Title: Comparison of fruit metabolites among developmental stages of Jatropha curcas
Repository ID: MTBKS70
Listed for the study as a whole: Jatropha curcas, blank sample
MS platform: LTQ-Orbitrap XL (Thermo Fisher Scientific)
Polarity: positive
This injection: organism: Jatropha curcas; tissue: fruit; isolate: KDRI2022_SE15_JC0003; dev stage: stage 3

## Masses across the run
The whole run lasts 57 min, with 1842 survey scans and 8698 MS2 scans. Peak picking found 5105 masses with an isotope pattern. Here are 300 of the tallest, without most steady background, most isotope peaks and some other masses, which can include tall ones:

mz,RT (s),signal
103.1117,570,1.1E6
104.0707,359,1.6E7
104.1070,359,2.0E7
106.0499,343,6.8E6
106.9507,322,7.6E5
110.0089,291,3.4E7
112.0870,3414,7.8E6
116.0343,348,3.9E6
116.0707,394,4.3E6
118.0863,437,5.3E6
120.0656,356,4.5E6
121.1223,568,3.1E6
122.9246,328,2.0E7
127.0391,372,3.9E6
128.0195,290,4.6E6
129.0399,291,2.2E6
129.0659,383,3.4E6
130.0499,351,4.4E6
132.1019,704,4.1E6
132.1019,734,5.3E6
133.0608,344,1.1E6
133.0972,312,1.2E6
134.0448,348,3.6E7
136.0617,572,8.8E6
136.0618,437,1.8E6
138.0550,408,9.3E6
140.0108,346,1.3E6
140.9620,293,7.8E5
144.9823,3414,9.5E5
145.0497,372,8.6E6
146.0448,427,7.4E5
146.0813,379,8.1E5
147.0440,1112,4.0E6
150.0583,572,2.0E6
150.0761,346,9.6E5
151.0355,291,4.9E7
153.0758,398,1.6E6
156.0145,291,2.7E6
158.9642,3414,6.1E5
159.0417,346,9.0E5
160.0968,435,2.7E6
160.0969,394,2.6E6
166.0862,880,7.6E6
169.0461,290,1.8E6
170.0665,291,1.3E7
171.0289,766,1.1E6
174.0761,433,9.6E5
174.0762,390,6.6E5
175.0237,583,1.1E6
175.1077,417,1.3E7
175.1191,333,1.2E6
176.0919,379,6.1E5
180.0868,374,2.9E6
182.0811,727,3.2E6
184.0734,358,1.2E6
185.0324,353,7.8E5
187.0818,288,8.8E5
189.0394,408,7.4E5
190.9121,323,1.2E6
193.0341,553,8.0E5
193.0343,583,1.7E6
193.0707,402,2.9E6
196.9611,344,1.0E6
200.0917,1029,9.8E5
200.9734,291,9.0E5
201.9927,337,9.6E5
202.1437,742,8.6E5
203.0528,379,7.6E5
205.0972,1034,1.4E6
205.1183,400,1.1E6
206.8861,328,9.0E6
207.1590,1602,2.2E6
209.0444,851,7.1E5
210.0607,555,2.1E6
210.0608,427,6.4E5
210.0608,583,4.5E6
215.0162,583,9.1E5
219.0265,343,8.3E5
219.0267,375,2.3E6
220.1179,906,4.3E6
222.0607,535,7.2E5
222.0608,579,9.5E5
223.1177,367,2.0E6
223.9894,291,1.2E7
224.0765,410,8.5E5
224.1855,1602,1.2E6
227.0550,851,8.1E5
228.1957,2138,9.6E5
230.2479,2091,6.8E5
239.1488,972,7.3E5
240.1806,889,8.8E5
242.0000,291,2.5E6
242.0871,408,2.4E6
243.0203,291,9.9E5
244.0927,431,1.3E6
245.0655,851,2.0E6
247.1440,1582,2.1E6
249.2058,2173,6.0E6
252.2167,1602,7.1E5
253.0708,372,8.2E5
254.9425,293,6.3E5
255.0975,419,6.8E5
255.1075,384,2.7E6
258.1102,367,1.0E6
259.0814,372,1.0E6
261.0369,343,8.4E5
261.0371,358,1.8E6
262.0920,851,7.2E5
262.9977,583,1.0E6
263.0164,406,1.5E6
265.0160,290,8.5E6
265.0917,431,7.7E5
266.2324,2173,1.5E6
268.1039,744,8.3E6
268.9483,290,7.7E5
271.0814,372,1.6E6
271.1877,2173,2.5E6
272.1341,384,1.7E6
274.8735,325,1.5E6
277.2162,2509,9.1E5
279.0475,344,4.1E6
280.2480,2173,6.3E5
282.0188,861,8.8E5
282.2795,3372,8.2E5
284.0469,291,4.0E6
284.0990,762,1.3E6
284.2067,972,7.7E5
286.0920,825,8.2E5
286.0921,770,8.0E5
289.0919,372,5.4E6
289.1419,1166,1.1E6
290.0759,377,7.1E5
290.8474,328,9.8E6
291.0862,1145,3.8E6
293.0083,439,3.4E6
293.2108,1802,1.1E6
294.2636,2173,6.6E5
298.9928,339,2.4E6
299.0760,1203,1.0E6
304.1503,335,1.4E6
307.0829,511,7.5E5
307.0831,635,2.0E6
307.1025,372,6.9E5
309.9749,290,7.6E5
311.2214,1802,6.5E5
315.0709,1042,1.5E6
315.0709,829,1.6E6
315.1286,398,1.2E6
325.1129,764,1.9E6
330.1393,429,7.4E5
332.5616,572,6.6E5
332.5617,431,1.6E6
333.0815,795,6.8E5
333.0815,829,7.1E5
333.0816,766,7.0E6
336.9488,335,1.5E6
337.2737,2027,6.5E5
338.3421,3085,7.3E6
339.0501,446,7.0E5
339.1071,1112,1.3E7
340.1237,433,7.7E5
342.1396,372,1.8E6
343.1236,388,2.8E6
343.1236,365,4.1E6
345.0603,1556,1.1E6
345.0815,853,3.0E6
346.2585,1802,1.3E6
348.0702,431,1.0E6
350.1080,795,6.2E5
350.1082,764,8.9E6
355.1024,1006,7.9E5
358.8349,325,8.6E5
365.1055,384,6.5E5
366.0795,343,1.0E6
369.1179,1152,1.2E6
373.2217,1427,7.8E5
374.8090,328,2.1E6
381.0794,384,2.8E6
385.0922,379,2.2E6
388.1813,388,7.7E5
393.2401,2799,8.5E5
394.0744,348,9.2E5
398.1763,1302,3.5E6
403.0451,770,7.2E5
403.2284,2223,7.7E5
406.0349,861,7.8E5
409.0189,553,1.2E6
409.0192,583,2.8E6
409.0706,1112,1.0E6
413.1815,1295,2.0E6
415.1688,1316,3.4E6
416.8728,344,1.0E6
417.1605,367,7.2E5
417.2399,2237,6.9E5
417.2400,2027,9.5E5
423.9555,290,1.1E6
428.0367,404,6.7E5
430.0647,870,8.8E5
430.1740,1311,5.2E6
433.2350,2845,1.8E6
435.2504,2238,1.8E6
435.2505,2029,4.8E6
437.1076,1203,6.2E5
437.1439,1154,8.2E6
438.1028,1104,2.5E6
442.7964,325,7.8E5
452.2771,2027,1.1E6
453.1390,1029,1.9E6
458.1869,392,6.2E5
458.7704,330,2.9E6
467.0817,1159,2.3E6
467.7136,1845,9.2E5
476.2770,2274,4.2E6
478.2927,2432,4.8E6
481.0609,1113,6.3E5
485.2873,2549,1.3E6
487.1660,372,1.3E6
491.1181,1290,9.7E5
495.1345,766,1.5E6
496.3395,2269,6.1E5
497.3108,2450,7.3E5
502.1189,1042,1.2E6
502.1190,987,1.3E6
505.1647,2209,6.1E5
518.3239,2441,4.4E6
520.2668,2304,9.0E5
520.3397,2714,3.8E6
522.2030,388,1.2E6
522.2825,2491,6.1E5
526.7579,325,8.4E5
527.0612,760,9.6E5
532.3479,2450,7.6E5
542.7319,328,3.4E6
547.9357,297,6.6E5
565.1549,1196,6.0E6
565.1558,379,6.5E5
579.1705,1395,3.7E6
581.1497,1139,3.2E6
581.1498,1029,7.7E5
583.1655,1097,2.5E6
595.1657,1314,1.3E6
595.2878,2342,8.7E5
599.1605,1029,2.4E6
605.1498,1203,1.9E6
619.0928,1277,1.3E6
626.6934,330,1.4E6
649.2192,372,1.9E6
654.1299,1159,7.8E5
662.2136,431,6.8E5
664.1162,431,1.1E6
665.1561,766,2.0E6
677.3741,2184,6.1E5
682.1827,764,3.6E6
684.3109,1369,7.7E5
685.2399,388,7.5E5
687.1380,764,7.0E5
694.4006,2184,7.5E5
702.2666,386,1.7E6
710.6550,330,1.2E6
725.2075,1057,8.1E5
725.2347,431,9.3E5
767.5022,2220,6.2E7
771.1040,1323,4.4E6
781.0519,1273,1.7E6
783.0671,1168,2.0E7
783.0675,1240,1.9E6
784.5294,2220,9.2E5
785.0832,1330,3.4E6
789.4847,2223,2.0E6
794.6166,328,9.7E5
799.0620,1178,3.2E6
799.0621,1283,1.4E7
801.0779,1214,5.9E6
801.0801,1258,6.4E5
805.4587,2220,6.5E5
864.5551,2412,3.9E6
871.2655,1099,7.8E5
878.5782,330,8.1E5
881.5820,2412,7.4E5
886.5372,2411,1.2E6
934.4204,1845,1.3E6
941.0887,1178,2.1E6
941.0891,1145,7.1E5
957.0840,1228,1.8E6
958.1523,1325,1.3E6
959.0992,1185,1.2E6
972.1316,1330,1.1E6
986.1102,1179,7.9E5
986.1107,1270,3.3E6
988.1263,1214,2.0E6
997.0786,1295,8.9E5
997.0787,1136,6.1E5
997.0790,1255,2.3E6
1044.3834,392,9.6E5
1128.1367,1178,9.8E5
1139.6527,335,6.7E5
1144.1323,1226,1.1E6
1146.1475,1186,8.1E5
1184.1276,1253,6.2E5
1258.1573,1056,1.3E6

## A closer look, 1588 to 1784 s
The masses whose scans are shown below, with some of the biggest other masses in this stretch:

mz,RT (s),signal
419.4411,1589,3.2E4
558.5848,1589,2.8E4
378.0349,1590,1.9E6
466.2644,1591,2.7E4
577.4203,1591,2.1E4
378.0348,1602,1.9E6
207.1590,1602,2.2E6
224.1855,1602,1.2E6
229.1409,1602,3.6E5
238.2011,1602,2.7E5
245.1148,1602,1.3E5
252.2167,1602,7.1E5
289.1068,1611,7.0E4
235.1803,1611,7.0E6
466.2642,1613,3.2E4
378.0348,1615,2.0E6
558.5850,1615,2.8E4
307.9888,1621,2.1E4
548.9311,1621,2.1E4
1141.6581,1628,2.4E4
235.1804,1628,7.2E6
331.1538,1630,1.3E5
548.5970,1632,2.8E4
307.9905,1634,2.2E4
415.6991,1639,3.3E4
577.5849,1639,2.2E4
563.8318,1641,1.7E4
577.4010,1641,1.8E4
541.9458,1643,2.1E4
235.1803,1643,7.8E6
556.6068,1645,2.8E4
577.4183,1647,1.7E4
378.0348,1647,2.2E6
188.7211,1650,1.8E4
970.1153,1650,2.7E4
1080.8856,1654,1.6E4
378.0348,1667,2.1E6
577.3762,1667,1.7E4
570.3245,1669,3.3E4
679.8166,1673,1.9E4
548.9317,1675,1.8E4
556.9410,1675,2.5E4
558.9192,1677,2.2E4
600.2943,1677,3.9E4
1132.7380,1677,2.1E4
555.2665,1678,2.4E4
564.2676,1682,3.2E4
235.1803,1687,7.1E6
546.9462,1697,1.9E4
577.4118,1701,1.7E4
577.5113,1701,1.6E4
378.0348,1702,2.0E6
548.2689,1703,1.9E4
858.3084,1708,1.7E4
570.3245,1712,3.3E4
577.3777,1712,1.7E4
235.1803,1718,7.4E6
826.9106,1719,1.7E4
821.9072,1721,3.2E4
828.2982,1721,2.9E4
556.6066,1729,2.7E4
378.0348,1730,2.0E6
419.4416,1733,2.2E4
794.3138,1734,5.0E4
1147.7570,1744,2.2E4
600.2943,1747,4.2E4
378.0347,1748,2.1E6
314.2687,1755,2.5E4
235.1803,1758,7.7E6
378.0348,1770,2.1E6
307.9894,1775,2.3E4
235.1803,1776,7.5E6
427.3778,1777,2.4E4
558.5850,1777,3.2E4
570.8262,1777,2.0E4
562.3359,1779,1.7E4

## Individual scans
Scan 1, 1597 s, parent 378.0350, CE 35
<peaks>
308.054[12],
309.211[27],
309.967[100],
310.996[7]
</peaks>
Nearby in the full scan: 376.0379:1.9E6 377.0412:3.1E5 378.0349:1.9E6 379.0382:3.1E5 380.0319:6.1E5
Reads as inorganic or metal-containing ion. A better scan would help confirm this.

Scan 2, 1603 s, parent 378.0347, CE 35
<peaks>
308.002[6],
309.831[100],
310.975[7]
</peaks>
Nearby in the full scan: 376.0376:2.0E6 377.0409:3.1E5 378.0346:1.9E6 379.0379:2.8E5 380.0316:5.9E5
Reads as inorganic or metal-containing ion. A better scan would help confirm this.

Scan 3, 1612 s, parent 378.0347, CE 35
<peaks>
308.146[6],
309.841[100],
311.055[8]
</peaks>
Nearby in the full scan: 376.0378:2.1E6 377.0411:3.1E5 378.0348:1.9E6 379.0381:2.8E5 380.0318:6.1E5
Reads as inorganic or metal-containing ion. A better scan would help confirm this.

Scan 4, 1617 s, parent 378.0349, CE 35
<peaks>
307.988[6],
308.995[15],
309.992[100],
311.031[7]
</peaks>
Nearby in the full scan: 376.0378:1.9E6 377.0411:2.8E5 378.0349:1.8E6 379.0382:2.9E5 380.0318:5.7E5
Reads as inorganic or metal-containing ion. A better scan would help confirm this.

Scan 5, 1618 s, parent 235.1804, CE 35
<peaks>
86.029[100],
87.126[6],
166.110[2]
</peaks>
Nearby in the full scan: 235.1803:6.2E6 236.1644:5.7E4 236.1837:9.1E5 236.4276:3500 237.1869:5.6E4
Ion formula probably C14H23N2O+. Much of the strong signal is not assigned to this ion.

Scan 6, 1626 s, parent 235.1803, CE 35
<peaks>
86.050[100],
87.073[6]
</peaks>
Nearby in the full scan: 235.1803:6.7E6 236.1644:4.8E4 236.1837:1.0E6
Ion formula probably C14H23N2O+. Much of the strong signal is not assigned to this ion.

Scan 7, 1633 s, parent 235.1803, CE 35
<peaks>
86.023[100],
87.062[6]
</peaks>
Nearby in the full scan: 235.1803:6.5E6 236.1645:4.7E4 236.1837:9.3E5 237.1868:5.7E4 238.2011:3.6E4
Ion formula probably C14H23N2O+. Much of the strong signal is not assigned to this ion.

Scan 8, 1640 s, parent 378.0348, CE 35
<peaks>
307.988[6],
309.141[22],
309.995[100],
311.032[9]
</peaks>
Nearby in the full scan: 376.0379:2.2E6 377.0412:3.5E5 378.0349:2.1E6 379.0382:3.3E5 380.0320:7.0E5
Reads as inorganic or metal-containing ion. A better scan would help confirm this.

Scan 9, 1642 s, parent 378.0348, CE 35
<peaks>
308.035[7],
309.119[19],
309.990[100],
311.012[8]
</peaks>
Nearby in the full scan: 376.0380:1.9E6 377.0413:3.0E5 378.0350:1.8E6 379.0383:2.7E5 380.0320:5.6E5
Reads as inorganic or metal-containing ion. A better scan would help confirm this.

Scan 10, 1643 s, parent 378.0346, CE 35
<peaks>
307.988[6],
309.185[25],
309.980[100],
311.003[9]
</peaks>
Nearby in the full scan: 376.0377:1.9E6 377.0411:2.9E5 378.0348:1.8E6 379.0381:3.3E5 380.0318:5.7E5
Reads as inorganic or metal-containing ion. A better scan would help confirm this.

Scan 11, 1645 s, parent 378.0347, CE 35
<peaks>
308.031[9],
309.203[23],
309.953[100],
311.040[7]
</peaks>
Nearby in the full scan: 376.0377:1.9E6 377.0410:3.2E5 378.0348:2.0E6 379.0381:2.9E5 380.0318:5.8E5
Reads as inorganic or metal-containing ion. A better scan would help confirm this.

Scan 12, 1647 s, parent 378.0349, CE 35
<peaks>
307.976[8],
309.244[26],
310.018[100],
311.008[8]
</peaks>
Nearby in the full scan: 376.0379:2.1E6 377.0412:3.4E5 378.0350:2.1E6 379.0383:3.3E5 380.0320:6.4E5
Reads as inorganic or metal-containing ion. A better scan would help confirm this.

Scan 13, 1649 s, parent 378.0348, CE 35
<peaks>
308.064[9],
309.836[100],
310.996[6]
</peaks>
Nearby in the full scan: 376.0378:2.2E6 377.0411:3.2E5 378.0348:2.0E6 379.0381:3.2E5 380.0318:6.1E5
Reads as inorganic or metal-containing ion. A better scan would help confirm this.

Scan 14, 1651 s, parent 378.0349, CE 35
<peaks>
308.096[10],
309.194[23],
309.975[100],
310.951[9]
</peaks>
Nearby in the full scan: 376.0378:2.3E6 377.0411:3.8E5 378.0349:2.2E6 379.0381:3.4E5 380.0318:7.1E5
Reads as inorganic or metal-containing ion. A better scan would help confirm this.

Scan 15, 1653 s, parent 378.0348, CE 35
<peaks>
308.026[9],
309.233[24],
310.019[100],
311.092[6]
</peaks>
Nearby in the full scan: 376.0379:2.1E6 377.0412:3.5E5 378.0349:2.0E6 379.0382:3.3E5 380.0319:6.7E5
Reads as inorganic or metal-containing ion. A better scan would help confirm this.

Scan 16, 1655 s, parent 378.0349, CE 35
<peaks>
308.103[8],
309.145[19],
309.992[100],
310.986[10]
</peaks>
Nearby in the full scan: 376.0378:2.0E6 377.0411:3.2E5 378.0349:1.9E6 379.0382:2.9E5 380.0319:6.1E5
Reads as inorganic or metal-containing ion. A better scan would help confirm this.

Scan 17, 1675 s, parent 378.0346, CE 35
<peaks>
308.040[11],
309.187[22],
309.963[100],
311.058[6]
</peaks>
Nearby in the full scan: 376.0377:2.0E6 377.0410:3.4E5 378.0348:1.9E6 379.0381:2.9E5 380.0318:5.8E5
Reads as inorganic or metal-containing ion. A better scan would help confirm this.

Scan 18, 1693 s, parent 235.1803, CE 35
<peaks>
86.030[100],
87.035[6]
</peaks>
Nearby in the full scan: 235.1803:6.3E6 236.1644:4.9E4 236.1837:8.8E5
Ion formula probably C14H23N2O+. Much of the strong signal is not assigned to this ion.

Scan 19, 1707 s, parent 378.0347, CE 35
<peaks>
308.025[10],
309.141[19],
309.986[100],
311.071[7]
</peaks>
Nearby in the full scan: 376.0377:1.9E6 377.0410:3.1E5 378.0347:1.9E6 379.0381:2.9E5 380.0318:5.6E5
Reads as inorganic or metal-containing ion. A better scan would help confirm this.

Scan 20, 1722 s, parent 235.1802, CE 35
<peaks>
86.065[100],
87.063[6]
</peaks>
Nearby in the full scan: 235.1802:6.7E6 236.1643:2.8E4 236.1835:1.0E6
Ion formula probably C14H23N2O+. Much of the strong signal is not assigned to this ion.

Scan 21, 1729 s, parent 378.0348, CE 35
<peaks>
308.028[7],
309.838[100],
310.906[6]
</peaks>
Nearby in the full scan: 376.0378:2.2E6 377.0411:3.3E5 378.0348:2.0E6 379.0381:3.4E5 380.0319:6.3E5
Reads as inorganic or metal-containing ion. A better scan would help confirm this.

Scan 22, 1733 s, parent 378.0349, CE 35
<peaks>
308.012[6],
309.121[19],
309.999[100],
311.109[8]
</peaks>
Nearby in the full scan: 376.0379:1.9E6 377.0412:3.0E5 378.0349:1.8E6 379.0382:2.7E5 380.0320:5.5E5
Reads as inorganic or metal-containing ion. A better scan would help confirm this.

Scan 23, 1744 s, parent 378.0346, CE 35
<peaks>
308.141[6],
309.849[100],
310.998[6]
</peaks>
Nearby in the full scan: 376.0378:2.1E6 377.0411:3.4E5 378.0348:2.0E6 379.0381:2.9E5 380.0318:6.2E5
Reads as inorganic or metal-containing ion. A better scan would help confirm this.

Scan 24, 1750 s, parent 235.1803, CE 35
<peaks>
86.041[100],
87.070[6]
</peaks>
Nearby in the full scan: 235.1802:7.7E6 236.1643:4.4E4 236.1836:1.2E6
Ion formula probably C14H23N2O+. Much of the strong signal is not assigned to this ion.

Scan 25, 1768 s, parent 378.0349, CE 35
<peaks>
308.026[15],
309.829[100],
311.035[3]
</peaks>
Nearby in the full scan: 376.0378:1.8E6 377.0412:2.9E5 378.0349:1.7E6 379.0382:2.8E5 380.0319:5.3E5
Reads as inorganic or metal-containing ion. A better scan would help confirm this.

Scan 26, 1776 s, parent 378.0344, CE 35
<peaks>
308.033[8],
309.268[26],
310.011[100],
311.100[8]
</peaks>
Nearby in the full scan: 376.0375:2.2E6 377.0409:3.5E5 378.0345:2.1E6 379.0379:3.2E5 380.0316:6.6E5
Reads as inorganic or metal-containing ion. A better scan would help confirm this.

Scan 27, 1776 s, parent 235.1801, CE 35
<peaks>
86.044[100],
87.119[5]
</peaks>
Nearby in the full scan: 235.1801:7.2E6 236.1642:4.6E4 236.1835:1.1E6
Ion formula probably C14H23N2O+. A better scan would help confirm this. Much of the strong signal is not assigned to this ion.

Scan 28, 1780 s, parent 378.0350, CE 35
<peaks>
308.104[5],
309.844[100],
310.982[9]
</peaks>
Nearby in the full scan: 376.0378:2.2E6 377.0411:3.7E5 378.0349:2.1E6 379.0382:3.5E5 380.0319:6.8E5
Reads as inorganic or metal-containing ion. A better scan would help confirm this.

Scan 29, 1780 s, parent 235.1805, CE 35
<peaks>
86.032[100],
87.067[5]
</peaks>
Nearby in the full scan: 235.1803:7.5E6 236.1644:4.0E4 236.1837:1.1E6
Ion formula probably C14H23N2O+. A better scan would help confirm this. Much of the strong signal is not assigned to this ion.

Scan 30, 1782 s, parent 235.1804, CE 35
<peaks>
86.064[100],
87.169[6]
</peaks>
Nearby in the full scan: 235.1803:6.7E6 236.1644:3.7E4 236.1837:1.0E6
Ion formula probably C14H23N2O+. A better scan would help confirm this. Much of the strong signal is not assigned to this ion.

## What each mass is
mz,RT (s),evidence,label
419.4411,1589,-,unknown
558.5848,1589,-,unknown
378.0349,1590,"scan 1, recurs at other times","probably an inorganic or metal-containing ion (perhaps background, or a peak's tail)"
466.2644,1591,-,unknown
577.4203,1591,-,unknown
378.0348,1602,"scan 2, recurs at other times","probably an inorganic or metal-containing ion (perhaps background, or a peak's tail)"
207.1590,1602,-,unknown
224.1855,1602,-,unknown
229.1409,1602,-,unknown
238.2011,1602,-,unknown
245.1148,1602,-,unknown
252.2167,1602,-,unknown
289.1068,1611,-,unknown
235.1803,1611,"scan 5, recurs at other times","tentatively C14H23N2O+ (the spectrum may be mixed) (perhaps background, or a peak's tail)"
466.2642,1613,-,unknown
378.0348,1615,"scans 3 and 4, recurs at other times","probably an inorganic or metal-containing ion (perhaps background, or a peak's tail)"
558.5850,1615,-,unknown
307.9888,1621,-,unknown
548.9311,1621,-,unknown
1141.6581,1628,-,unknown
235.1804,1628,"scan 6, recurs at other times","tentatively C14H23N2O+ (the spectrum may be mixed) (perhaps background, or a peak's tail)"
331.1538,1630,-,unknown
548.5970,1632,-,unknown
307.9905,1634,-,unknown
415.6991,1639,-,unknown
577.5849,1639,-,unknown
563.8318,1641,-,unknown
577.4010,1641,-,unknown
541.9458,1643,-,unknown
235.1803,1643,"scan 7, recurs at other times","tentatively C14H23N2O+ (the spectrum may be mixed) (perhaps background, or a peak's tail)"
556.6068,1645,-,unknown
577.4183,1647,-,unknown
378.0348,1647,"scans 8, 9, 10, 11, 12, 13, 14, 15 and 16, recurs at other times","probably an inorganic or metal-containing ion (perhaps background, or a peak's tail)"
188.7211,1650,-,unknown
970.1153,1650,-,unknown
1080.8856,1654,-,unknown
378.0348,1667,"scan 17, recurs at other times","probably an inorganic or metal-containing ion (perhaps background, or a peak's tail)"
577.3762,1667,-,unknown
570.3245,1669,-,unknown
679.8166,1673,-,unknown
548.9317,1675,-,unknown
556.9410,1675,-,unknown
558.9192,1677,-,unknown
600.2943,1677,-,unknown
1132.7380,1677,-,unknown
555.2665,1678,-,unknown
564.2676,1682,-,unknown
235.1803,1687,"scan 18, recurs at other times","tentatively C14H23N2O+ (the spectrum may be mixed) (perhaps background, or a peak's tail)"
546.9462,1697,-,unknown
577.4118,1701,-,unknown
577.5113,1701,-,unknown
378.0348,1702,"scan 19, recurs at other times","probably an inorganic or metal-containing ion (perhaps background, or a peak's tail)"
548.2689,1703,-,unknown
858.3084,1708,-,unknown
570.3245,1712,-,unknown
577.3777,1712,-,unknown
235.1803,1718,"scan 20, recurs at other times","tentatively C14H23N2O+ (the spectrum may be mixed) (perhaps background, or a peak's tail)"
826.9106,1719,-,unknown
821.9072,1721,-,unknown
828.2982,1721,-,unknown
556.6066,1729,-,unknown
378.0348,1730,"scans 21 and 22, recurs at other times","probably an inorganic or metal-containing ion (perhaps background, or a peak's tail)"
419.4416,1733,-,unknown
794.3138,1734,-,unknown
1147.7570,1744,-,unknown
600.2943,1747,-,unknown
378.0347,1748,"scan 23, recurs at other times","probably an inorganic or metal-containing ion (perhaps background, or a peak's tail)"
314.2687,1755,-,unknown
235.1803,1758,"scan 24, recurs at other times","tentatively C14H23N2O+ (the spectrum may be mixed) (perhaps background, or a peak's tail)"
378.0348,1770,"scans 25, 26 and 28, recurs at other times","probably an inorganic or metal-containing ion (perhaps background, or a peak's tail)"
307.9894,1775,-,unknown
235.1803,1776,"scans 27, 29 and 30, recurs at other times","tentatively C14H23N2O+ (the spectrum may be mixed) (perhaps background, or a peak's tail)"
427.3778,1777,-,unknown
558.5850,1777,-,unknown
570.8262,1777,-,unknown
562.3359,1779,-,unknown